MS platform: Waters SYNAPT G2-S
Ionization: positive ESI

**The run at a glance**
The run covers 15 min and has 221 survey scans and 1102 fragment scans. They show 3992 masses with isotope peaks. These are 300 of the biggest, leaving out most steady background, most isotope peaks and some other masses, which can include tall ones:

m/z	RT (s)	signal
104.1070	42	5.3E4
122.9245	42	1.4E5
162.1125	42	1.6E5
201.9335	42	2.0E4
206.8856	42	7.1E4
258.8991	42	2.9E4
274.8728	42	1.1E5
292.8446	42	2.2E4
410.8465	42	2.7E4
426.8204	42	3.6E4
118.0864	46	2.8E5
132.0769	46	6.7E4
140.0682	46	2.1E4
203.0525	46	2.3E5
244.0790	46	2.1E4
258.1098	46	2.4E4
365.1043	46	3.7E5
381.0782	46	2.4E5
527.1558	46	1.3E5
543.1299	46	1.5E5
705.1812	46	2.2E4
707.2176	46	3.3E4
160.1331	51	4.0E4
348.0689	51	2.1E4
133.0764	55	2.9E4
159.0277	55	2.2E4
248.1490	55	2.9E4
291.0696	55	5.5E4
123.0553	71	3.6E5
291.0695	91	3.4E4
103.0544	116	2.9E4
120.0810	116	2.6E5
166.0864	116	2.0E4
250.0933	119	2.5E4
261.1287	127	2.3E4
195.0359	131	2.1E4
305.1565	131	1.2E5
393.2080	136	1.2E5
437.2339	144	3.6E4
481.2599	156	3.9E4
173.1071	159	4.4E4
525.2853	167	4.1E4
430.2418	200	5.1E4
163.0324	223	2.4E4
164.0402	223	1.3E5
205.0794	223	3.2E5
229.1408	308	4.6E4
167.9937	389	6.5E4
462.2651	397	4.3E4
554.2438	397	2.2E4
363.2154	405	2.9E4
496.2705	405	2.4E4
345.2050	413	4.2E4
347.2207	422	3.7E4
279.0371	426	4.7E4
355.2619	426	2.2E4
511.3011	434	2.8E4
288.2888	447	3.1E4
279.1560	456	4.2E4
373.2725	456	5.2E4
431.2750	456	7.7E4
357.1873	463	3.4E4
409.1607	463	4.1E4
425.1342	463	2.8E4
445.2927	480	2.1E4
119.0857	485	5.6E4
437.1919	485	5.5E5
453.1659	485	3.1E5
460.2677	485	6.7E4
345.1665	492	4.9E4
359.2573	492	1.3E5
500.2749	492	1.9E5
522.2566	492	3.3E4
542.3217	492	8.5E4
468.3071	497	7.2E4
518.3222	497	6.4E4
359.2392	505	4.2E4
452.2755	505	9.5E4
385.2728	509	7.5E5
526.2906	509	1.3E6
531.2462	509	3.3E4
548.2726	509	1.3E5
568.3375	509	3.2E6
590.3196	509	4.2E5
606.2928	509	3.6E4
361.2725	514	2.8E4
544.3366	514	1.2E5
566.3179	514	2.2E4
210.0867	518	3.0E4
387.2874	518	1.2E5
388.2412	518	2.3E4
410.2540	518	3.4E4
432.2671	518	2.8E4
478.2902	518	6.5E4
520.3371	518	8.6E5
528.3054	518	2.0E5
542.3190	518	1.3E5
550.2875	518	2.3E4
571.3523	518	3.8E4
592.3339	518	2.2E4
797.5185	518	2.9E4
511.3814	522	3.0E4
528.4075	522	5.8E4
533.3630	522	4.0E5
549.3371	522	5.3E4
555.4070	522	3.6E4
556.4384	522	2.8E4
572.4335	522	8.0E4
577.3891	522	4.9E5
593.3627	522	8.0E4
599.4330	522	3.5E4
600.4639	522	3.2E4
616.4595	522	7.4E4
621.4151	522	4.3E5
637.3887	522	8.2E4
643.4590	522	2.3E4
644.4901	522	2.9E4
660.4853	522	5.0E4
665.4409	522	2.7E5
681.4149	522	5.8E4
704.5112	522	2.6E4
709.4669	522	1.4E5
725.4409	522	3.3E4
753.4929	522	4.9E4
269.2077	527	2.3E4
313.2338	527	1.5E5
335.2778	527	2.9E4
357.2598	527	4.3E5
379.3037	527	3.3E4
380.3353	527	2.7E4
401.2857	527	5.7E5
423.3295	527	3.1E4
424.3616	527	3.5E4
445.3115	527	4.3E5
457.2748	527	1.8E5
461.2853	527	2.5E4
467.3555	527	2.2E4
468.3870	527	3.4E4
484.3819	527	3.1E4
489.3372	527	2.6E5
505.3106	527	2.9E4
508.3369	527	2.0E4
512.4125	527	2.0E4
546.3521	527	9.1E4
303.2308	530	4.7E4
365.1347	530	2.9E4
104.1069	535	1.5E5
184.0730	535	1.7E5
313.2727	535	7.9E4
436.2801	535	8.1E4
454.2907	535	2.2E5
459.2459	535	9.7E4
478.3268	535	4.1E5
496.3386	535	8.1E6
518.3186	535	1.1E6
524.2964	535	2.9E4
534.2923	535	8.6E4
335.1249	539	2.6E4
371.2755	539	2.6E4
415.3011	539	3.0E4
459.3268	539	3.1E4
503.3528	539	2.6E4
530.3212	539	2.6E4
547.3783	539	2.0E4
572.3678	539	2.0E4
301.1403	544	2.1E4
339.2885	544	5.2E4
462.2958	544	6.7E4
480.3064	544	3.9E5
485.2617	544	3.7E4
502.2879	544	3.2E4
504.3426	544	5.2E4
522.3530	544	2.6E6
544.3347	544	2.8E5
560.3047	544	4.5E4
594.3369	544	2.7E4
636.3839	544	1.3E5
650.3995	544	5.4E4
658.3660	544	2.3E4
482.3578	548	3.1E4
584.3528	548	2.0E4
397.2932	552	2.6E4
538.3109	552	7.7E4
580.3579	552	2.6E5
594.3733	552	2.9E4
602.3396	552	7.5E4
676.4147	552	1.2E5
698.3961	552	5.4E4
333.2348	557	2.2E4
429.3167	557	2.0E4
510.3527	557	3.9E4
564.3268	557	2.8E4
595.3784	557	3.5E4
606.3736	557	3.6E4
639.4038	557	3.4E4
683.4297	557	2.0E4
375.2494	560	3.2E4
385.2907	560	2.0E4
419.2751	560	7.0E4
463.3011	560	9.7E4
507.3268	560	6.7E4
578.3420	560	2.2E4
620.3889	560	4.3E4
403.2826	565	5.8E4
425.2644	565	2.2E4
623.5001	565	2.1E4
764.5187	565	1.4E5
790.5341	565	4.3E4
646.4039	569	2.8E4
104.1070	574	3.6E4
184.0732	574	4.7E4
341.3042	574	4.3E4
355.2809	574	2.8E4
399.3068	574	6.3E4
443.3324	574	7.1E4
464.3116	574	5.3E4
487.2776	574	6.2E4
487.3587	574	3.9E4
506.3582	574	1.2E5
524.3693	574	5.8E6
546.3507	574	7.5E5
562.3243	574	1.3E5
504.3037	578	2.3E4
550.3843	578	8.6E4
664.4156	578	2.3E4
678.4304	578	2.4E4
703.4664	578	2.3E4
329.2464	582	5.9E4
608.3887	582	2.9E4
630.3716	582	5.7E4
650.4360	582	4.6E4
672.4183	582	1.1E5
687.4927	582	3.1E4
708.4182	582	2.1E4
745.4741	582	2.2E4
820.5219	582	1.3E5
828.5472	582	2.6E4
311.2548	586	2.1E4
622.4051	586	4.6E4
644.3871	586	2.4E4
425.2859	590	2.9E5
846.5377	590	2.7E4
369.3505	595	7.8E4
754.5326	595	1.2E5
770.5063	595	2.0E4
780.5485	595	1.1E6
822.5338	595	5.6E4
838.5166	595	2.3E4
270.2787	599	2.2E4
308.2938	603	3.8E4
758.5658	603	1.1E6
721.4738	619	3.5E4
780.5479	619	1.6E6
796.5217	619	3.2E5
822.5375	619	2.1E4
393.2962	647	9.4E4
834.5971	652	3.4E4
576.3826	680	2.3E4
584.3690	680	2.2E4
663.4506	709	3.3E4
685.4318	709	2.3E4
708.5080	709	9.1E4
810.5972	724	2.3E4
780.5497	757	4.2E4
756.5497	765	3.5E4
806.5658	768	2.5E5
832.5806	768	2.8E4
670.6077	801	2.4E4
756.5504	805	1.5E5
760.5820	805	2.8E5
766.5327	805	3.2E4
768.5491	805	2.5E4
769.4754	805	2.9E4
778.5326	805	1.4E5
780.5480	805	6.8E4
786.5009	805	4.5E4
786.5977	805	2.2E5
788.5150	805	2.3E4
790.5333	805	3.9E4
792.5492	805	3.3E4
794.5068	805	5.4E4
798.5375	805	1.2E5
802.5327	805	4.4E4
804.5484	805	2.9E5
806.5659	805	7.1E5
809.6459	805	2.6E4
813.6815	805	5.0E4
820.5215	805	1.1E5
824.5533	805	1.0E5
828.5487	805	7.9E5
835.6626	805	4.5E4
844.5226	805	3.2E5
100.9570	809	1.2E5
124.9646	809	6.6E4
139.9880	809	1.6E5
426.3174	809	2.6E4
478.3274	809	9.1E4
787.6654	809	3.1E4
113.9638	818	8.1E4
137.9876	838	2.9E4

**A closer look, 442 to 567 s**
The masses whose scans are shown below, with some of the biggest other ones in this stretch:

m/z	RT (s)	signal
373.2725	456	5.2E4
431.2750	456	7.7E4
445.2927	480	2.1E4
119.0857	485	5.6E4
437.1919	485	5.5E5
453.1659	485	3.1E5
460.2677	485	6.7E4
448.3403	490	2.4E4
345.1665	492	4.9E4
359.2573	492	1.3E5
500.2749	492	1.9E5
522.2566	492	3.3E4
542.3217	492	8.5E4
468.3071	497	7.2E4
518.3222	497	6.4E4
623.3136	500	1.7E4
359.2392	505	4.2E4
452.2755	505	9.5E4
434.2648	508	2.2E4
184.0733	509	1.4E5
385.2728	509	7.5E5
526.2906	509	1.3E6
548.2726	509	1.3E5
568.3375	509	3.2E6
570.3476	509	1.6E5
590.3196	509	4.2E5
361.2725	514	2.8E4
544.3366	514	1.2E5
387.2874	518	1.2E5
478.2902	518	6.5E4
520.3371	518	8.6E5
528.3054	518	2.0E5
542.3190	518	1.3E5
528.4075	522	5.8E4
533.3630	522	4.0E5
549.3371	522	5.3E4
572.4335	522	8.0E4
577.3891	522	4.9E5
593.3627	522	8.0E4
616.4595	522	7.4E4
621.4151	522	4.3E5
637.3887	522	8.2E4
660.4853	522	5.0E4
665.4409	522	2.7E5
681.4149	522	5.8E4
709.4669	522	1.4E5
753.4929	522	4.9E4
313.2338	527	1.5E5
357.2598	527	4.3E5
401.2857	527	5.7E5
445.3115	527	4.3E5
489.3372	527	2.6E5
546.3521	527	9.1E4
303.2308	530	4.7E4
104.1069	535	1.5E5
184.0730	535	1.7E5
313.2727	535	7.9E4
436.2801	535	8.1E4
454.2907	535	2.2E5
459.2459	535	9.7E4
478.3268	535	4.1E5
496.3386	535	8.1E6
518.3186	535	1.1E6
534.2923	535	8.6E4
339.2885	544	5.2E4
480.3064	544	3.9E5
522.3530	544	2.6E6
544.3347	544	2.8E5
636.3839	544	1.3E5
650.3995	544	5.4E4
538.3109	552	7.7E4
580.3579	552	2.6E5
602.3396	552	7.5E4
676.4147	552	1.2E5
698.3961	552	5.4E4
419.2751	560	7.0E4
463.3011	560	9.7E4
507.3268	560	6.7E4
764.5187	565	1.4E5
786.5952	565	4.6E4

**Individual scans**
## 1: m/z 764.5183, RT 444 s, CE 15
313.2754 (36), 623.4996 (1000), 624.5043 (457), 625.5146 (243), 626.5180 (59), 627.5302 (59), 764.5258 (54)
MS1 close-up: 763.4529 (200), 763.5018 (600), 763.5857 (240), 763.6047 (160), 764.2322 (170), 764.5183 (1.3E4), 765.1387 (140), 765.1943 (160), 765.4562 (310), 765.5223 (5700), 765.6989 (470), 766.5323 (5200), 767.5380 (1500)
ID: Level 3: PE 38:6 | C43H74NO8P | [M+H]+.

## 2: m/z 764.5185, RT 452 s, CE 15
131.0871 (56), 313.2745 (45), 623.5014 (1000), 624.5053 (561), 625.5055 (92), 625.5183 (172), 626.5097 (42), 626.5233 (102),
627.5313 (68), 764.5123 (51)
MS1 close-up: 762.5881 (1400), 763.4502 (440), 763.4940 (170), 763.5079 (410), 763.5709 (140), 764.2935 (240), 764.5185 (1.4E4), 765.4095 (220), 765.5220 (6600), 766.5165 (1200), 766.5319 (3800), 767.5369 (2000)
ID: PE 38:6, C43H74NO8P, [M+H]+; phosphatidylethanolamine by its class-specific fragments. Only the total of carbons and double bonds is known.
Peak formulas, by exact mass: 313.2745: C19H37O3+; 625.5183: C41H69O4+; 627.5313: C41H71O4+

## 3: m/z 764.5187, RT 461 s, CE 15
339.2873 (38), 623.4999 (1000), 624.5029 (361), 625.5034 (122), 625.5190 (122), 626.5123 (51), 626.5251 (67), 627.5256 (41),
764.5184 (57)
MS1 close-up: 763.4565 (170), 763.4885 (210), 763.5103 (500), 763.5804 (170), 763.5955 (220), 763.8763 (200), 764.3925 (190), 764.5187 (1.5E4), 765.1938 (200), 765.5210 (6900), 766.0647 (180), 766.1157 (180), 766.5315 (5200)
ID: Level 3: PE 38:6 | C43H74NO8P | [M+H]+.
Peak formulas, by exact mass: 625.5190: C41H69O4+; 764.5184: precursor

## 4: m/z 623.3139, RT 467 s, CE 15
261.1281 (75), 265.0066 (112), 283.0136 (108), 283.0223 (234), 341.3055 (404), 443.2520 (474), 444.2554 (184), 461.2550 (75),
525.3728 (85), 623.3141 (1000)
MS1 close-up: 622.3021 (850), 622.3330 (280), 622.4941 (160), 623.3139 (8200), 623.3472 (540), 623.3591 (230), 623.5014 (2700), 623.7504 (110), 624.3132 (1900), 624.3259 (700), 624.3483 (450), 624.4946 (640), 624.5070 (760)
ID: Tentatively the lipid LPI 18:0 (C27H53O12P, [M+Na]+).
Peak formulas, by exact mass: 261.1281: C19H17O+; 341.3055: C21H41O3+; 443.2520: C21H41NaO6P+; 461.2550: C26H37O7+; 623.3141: precursor

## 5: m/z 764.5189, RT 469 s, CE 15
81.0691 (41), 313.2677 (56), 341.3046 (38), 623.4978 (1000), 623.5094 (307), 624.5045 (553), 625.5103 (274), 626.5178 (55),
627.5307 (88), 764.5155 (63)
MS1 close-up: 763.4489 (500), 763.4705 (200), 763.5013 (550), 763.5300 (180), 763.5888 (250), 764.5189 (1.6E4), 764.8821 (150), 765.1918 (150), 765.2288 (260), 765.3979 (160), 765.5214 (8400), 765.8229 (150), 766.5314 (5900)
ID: PE 38:6, C43H74NO8P, [M+H]+; phosphatidylethanolamine by its class-specific fragments.
Peak formulas, by exact mass: 81.0691: C6H9+; 626.5178: C40H68NO4+; 764.5155: precursor

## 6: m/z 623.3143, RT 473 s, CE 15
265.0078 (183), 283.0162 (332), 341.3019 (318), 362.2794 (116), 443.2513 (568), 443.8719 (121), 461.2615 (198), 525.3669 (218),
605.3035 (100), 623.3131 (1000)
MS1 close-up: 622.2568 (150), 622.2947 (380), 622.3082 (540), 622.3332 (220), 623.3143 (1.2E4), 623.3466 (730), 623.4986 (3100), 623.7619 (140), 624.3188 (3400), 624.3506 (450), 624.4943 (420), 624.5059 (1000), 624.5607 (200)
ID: Best ion formula, uncertain: C27H53NaO12P+.

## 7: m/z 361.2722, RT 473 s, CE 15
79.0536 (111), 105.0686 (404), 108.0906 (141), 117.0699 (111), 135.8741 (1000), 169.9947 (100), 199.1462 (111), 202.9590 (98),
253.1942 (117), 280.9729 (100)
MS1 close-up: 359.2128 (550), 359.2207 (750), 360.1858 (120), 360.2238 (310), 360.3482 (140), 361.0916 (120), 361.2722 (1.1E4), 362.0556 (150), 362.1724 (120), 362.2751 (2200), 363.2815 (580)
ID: Best ion formula, uncertain: C23H37O3+. This scan alone may not settle the call. Some main peaks are unassigned, so the spectrum may be mixed.

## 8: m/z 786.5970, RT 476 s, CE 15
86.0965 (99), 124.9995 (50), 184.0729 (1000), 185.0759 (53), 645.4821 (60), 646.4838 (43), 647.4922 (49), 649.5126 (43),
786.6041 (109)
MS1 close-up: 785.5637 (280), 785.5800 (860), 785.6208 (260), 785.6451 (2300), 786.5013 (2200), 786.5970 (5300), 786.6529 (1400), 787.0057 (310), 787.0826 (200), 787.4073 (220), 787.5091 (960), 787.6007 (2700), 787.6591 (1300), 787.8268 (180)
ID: The ion is C44H85NO8P+. Class: Glycerophospholipids.
Peak formulas, by exact mass: 86.0965: C5H12N+; 124.9995: C2H6O4P+; 184.0729: C5H15NO4P+; 645.4821: C36H70O7P+; 646.4838: C35H69NO7P+; 786.6041: precursor

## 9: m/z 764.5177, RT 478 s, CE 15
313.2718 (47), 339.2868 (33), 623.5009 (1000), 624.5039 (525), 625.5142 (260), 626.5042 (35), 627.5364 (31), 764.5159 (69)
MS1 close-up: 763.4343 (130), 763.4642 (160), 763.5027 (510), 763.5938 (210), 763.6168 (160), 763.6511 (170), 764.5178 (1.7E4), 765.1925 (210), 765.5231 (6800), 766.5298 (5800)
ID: phosphatidylethanolamine; PE 38:6; C43H74NO8P; [M+H]+. Sum composition; the individual chains are not resolved.

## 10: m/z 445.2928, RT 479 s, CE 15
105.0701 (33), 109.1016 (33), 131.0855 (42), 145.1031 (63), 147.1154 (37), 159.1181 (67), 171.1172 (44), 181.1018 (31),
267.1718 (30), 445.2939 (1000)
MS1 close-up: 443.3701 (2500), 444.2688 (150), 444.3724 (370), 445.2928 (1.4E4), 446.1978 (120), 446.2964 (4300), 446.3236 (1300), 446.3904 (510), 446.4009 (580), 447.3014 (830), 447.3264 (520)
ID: Best ion formula, uncertain: C27H41O5+. This scan alone may not settle the call.

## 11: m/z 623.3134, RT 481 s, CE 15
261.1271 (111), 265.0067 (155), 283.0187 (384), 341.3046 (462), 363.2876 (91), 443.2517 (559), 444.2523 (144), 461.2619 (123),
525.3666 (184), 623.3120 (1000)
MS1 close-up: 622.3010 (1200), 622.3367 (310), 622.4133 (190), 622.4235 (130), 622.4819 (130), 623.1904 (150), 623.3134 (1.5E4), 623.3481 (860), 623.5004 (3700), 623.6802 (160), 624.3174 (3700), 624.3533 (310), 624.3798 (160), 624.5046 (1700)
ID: Neutral losses: C6H10O5 to 461.2619, C6H12O6 to 443.2517. No formula scored well. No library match.

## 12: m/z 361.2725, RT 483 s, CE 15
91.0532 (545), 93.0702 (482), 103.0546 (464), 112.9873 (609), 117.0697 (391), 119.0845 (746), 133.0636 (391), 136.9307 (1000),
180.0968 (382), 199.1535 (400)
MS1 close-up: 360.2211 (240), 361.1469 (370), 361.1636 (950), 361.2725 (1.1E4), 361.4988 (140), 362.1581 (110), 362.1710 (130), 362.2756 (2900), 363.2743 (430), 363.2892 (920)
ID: Best ion formula, uncertain: C23H37O3+. Some main peaks are unassigned, so the spectrum may be mixed.

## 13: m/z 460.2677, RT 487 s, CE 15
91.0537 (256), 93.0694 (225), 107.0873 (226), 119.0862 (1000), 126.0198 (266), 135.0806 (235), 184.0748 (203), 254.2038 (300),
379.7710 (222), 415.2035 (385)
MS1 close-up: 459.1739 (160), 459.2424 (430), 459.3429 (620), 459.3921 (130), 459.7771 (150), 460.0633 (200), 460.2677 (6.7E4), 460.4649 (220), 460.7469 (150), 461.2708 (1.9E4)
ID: Best ion formula, uncertain: C26H38NO6+. This scan alone may not settle the call.

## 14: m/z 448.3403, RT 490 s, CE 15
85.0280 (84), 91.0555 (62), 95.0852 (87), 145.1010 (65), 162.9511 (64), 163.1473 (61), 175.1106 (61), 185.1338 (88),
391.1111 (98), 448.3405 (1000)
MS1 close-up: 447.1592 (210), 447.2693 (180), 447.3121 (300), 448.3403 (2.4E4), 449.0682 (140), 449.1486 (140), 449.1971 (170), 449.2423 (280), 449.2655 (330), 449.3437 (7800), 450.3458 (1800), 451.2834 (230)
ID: The ion is C27H46NO4+. This scan alone may not settle the call.

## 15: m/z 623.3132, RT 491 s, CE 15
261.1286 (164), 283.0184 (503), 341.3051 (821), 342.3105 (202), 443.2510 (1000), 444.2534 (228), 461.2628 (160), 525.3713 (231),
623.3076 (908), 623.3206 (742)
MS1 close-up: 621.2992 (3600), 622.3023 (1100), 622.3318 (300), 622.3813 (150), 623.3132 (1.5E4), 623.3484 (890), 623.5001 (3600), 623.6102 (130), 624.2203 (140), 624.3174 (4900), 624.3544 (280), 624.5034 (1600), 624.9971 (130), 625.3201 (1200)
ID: The ion is C27H53NaO12P+. Class: Glycerophospholipids.
Peak formulas, by exact mass: 261.1286: C19H17O+; 283.0184: C6H13NaO9P+; 341.3051: C21H41O3+; 461.2628: C21H43NaO7P+; 623.3206: precursor

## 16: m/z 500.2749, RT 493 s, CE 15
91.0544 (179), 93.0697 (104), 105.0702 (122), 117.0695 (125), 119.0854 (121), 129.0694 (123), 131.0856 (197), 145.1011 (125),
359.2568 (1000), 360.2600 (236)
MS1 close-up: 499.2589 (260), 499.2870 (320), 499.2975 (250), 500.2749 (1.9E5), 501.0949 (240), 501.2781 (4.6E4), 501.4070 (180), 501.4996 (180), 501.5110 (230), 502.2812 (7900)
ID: lysophosphatidylethanolamine; LPE 20:5; C25H42NO7P; [M+H]+.
Peak formulas, by exact mass: 91.0544: C7H7+; 93.0697: C7H9+; 105.0702: C8H9+; 117.0695: C9H9+; 119.0854: C9H11+; 129.0694: C10H9+; 131.0856: C10H11+; 145.1011: C11H13+; 359.2568: C23H35O3+

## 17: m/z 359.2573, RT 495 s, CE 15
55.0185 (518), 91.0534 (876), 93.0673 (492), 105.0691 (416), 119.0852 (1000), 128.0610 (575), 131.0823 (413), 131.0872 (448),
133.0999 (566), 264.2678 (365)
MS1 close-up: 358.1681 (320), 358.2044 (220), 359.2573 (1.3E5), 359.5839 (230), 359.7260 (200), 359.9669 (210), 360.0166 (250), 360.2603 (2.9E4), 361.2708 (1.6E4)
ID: Appears at about the same time as scan 16, whose fragments include this mass, so it may be a piece formed before the scan. Going by this scan only: The ion is C23H35O3+. This scan alone may not settle the call. Some main peaks are unassigned, so the spectrum may be mixed.

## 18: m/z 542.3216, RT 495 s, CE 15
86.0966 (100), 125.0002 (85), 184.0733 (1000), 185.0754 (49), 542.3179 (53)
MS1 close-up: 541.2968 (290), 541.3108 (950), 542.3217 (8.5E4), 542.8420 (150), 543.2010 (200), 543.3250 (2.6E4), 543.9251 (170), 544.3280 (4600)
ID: The ion is C28H49NO7P+. Class: Glycerophospholipids.
Peak formulas, by exact mass: 86.0966: C5H12N+; 125.0002: C2H6O4P+; 184.0733: C5H15NO4P+

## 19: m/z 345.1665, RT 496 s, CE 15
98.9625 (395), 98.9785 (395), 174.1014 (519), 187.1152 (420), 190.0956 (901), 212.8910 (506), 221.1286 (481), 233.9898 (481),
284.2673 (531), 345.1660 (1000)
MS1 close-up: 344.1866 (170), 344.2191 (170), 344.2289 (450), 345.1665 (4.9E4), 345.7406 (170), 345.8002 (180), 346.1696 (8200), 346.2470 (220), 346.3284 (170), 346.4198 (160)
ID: Best ion formula, uncertain: C18H26NaO5+. This scan alone may not settle the call. Some main peaks are unassigned, so the spectrum may be mixed.

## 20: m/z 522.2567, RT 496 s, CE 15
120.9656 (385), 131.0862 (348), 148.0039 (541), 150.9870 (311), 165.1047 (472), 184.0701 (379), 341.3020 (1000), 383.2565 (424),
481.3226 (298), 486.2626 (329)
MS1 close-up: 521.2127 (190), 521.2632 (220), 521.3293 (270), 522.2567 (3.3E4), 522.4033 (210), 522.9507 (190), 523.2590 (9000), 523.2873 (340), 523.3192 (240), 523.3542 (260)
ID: Comes out with scan 16, and the two masses fit one molecule, C25H42NO7P, as [M+H]+ there and [M+Na]+ here. The ion is then C25H42NNaO7P+.
Peak formulas, by exact mass: 131.0862: C10H11+

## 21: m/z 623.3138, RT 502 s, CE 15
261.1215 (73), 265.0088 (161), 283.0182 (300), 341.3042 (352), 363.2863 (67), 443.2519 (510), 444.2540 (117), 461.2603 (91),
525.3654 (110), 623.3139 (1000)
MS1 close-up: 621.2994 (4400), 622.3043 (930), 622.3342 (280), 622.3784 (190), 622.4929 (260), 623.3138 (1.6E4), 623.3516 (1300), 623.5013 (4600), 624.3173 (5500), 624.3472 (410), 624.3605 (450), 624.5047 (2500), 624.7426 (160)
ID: Tentatively the lipid LPI 18:0 (C27H53O12P, [M+Na]+).
Peak formulas, by exact mass: 261.1215: C10H23NaO4P+; 265.0088: C6H11NaO8P+; 283.0182: C6H13NaO9P+; 341.3042: C21H41O3+; 363.2863: C21H40NaO3+; 443.2519: C21H41NaO6P+; 623.3139: precursor

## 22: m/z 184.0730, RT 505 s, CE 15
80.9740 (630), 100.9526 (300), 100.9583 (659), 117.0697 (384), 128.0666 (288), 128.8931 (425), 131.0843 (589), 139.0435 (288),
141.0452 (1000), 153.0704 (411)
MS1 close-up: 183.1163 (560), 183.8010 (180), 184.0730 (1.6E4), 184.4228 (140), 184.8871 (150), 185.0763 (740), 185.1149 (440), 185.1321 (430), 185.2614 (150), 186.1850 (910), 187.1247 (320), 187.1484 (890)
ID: Best ion formula, uncertain: C5H15NO4P+. This scan alone may not settle the call. Some main peaks are unassigned, so the spectrum may be mixed.

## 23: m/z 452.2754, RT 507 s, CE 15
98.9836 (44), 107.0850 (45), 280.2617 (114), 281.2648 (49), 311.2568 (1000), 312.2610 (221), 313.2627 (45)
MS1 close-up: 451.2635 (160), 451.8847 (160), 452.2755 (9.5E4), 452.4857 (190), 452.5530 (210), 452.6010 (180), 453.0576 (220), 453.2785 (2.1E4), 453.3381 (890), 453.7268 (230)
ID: Fragments are those of a lysophosphatidylethanolamine. Mass fits LPE 16:1, C21H42NO7P, as [M+H]+. Double-bond position and branching are not determined.
Peak formulas, by exact mass: 98.9836: H4O4P+; 107.0850: C8H11+; 311.2568: C19H35O3+

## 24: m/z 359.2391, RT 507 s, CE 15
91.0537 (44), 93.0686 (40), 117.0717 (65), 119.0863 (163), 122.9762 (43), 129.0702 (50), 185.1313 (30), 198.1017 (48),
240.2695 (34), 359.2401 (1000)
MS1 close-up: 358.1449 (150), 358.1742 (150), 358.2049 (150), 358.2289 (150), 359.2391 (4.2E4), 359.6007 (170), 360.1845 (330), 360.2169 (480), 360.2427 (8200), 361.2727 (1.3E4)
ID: The ion is C17H36NaO6+. This ion alone may not settle the call.

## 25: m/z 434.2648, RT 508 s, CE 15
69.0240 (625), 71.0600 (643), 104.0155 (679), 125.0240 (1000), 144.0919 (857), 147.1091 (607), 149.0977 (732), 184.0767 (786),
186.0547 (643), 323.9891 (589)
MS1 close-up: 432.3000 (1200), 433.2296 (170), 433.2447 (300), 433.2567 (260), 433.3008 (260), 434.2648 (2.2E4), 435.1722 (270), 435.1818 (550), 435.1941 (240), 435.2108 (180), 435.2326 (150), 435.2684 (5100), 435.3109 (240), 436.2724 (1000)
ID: Best ion formula, uncertain: C21H41NO6P+. This ion alone may not settle the call.

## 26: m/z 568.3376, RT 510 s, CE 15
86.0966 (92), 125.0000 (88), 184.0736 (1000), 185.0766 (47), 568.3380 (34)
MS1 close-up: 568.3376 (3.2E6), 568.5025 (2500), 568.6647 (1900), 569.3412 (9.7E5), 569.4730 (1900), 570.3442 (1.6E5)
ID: Likely the lipid LPC 22:6 (C30H50NO7P, [M+H]+).
Peak formulas, by exact mass: 86.0966: C5H12N+; 125.0000: C2H6O4P+; 184.0736: C5H15NO4P+; 568.3380: precursor

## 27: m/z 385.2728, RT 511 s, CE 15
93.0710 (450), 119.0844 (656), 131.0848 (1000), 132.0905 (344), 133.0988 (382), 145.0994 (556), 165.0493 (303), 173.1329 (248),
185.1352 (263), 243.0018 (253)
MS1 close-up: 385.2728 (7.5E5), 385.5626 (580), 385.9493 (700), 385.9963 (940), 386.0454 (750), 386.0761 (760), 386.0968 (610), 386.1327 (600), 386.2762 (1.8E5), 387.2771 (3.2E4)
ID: Best ion formula, uncertain: C25H37O3+. Possibly formed in the source. Some main peaks are unassigned, so the spectrum may be mixed.

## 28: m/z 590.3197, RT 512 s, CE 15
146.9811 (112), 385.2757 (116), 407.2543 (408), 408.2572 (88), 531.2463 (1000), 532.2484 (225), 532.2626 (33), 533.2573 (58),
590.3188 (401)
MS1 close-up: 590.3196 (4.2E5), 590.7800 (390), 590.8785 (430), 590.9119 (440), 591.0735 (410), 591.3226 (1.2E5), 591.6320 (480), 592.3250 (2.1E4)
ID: Appears at about the same time as scan 26, and together they fit one molecule, C30H50NO7P, as [M+H]+ there and [M+Na]+ here. Tentatively the lipid LPC 22:6 (C30H50NO7P, [M+Na]+).
Peak formulas, by exact mass: 146.9811: C2H5NaO4P+; 385.2757: C25H37O3+; 531.2463: C27H41NaO7P+ (loss of C3H9N); 590.3188: precursor

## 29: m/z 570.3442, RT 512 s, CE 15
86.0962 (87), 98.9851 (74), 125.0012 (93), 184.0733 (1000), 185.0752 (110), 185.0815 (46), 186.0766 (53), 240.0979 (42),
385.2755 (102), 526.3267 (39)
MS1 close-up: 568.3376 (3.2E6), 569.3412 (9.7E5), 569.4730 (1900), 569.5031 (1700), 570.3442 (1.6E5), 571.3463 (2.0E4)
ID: Tentatively the lipid LPC 22:6 (C30H50NO7P, [M+H]+). The selected precursor is its M+2 isotope peak.

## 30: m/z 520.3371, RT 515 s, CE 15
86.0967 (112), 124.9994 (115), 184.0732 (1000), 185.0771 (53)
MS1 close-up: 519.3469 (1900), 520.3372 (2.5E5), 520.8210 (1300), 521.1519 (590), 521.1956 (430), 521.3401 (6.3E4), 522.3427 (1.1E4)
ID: Likely the lipid LPC 18:2 (C26H50NO7P, [M+H]+).
Peak formulas, by exact mass: 86.0967: C5H12N+; 124.9994: C2H6O4P+; 184.0732: C5H15NO4P+

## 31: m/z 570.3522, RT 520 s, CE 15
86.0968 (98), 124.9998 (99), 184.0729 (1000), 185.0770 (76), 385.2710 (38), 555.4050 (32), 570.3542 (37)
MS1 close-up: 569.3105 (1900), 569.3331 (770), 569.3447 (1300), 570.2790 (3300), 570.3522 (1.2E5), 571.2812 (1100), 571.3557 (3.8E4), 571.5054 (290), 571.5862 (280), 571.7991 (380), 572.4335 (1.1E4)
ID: The ion is C30H53NO7P+. Class: Glycerophospholipids.
Peak formulas, by exact mass: 86.0968: C5H12N+; 124.9998: C2H6O4P+; 184.0729: C5H15NO4P+; 570.3542: precursor

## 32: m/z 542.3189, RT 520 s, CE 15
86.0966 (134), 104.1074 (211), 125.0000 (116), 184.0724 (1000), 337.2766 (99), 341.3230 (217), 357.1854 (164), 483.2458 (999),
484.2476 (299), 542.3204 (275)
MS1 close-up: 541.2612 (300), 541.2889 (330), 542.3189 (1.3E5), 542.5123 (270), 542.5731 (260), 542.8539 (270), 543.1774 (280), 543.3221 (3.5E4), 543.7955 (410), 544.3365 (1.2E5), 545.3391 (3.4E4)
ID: Elutes with scan 30, and the two masses fit one molecule, C26H50NO7P, as [M+H]+ there and [M+Na]+ here. So this ion is probably C26H50NNaO7P+.
Peak formulas, by exact mass: 86.0966: C5H12N+; 104.1074: C5H14NO+; 483.2458: C23H41NaO7P+ (loss of C3H9N); 542.3204: precursor

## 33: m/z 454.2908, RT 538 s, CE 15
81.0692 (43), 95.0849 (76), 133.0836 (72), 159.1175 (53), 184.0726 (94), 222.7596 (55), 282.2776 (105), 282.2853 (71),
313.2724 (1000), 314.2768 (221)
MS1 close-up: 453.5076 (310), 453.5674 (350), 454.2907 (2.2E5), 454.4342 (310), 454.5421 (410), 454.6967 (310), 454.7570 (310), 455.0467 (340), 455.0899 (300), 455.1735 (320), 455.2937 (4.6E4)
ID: The ion is C21H45NO7P+. Class: Glycerophospholipids.
Peak formulas, by exact mass: 81.0692: C6H9+; 95.0849: C7H11+; 159.1175: C12H15+; 184.0726: C5H15NO4P+; 282.2776: C18H36NO+; 313.2724: C19H37O3+

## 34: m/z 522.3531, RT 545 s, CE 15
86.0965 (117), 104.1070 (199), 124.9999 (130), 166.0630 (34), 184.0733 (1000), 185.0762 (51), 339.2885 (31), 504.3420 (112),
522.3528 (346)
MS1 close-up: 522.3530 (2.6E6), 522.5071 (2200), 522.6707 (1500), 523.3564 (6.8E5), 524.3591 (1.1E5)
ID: Lipid: LPC 18:1 (C26H52NO7P, [M+H]+). Double-bond position and branching are not determined.
Peak formulas, by exact mass: 86.0965: C5H12N+; 104.1070: C5H14NO+; 124.9999: C2H6O4P+; 184.0733: C5H15NO4P+; 504.3420: C26H51NO6P+ (loss of H2O); 522.3528: precursor

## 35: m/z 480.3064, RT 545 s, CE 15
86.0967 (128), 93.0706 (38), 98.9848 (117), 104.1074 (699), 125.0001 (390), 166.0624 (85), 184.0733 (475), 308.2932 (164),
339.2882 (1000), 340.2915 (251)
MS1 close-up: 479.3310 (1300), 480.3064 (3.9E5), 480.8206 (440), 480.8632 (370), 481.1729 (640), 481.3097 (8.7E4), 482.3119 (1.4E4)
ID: The ion is C23H47NO7P+. Class: Glycerophospholipids.
Peak formulas, by exact mass: 86.0967: C5H12N+; 98.9848: H4O4P+; 104.1074: C5H14NO+; 125.0001: C2H6O4P+; 166.0624: C5H13NO3P+; 184.0733: C5H15NO4P+; 308.2932: C20H38NO+; 339.2882: C21H39O3+

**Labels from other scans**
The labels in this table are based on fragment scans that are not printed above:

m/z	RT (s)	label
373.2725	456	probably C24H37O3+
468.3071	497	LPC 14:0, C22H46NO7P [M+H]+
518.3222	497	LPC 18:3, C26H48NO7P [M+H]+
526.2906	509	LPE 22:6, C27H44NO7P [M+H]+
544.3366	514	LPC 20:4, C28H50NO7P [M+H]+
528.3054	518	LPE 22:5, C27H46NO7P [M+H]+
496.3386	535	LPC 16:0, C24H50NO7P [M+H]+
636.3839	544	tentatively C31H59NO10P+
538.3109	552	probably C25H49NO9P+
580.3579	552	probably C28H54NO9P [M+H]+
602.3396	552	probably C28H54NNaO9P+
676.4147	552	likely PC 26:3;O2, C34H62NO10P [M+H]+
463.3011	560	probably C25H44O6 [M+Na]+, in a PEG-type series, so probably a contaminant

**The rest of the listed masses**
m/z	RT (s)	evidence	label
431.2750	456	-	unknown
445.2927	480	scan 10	tentatively C27H41O5+
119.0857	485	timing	probably an in-source fragment of the molecule that gives 460.2677 (tentatively C26H38NO6+)
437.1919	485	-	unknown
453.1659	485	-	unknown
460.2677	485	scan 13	tentatively C26H38NO6+
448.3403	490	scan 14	probably C27H46NO4+
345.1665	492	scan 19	tentatively C18H26NaO5+ (the spectrum may be mixed)
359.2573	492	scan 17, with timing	C23H35O3+, probably an in-source fragment of the molecule that gives 500.2749 (LPE 20:5)
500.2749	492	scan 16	LPE 20:5, C25H42NO7P [M+H]+
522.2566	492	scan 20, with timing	probably [M+Na]+ of the molecule that gives 500.2749 (LPE 20:5)
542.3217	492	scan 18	C28H49NO7P+
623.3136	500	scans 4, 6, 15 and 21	tentatively LPI 18:0, C27H53O12P [M+Na]+
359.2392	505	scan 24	probably C17H36NaO6+
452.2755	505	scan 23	LPE 16:1, C21H42NO7P [M+H]+
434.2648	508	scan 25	tentatively C21H41NO6P+
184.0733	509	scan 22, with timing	C5H15NO4P+, probably an in-source fragment of the molecule that gives 568.3375 (likely LPC 22:6)
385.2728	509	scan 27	tentatively C25H37O3+ (the spectrum may be mixed)
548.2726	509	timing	probably [M+Na]+ of the molecule that gives 526.2906 (LPE 22:6)
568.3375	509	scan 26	likely LPC 22:6, C30H50NO7P [M+H]+
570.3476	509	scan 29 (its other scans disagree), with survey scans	probably an isotope peak of 568.3375
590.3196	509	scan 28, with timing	probably [M+Na]+ of the molecule that gives 568.3375 (likely LPC 22:6)
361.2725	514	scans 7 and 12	tentatively C23H37O3+ (the spectrum may be mixed)
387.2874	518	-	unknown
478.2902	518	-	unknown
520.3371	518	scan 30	likely LPC 18:2, C26H50NO7P [M+H]+
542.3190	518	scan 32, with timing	probably [M+Na]+ of the molecule that gives 520.3371 (likely LPC 18:2)
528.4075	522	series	probably a PEG-type polymer or detergent, in a series 44.026 Da apart in neutral mass
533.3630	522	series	probably a PEG-type polymer or detergent, in a series 44.026 Da apart in neutral mass
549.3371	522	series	probably a PEG-type polymer or detergent, in a series 44.026 Da apart in neutral mass
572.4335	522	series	probably a PEG-type polymer or detergent, in a series 44.026 Da apart in neutral mass
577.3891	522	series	probably a PEG-type polymer or detergent, in a series 44.026 Da apart in neutral mass
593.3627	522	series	probably a PEG-type polymer or detergent, in a series 44.026 Da apart in neutral mass
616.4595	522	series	probably a PEG-type polymer or detergent, in a series 44.026 Da apart in neutral mass
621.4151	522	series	probably a PEG-type polymer or detergent, in a series 44.026 Da apart in neutral mass
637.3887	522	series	probably a PEG-type polymer or detergent, in a series 44.026 Da apart in neutral mass
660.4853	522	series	probably a PEG-type polymer or detergent, in a series 44.026 Da apart in neutral mass
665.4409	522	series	probably a PEG-type polymer or detergent, in a series 44.026 Da apart in neutral mass
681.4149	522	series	probably a PEG-type polymer or detergent, in a series 44.026 Da apart in neutral mass
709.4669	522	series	probably a PEG-type polymer or detergent, in a series 44.026 Da apart in neutral mass
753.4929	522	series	probably a PEG-type polymer or detergent, in a series 44.026 Da apart in neutral mass
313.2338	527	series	probably a PEG-type polymer or detergent, in a series 44.026 Da apart in neutral mass
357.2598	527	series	probably a PEG-type polymer or detergent, in a series 44.026 Da apart in neutral mass
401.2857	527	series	probably a PEG-type polymer or detergent, in a series 44.026 Da apart in neutral mass
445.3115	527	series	probably a PEG-type polymer or detergent, in a series 44.026 Da apart in neutral mass
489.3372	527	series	probably a PEG-type polymer or detergent, in a series 44.026 Da apart in neutral mass
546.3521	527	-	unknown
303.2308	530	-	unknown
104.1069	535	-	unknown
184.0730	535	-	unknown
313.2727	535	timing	probably an in-source fragment of the molecule that gives 454.2907 (C21H45NO7P+)
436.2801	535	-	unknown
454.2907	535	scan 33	C21H45NO7P+
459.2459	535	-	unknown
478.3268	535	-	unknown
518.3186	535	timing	probably [M+Na]+ of the molecule that gives 496.3386 (LPC 16:0)
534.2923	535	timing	probably [M+K]+ of the molecule that gives 496.3386 (LPC 16:0)
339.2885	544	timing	probably an in-source fragment of the molecule that gives 480.3064 (C23H47NO7P+)
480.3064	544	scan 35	C23H47NO7P+
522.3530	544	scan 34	LPC 18:1, C26H52NO7P [M+H]+
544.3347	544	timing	probably [M+Na]+ of the molecule that gives 522.3530 (LPC 18:1)
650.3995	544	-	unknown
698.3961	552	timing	probably [M+Na]+ of the molecule that gives 676.4147 (likely PC 26:3;O2)
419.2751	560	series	probably a PEG-type polymer or detergent, in a series 44.026 Da apart in neutral mass
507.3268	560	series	probably a PEG-type polymer or detergent, in a series 44.026 Da apart in neutral mass
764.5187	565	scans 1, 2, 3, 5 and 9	PE 38:6, C43H74NO8P [M+H]+
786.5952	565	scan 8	C44H85NO8P+

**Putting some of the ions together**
- At 492 s, 3 masses probably come from one molecule, LPE 20:5 (C25H42NO7P): 500.2749 [M+H]+, 522.2566 [M+Na]+ and 359.2573 fragment.
- At 509 s, 3 masses probably come from one molecule, likely LPC 22:6 (C30H50NO7P): 568.3375 [M+H]+, 590.3196 [M+Na]+ and 184.0733 fragment.
- At 509 s, 2 masses probably come from one molecule, LPE 22:6 (C27H44NO7P): 526.2906 [M+H]+ and 548.2726 [M+Na]+.
- At 518 s, 2 masses probably come from one molecule, likely LPC 18:2 (C26H50NO7P): 520.3371 [M+H]+ and 542.3190 [M+Na]+.
- At 535 s, 3 masses probably come from one molecule, LPC 16:0 (C24H50NO7P): 496.3386 [M+H]+, 518.3186 [M+Na]+ and 534.2923 [M+K]+.
- At 544 s, 2 masses probably come from one molecule, LPC 18:1 (C26H52NO7P): 522.3530 [M+H]+ and 544.3347 [M+Na]+.
- At 552 s, 2 masses probably come from one molecule, likely PC 26:3;O2 (C34H62NO10P): 676.4147 [M+H]+ and 698.3961 [M+Na]+.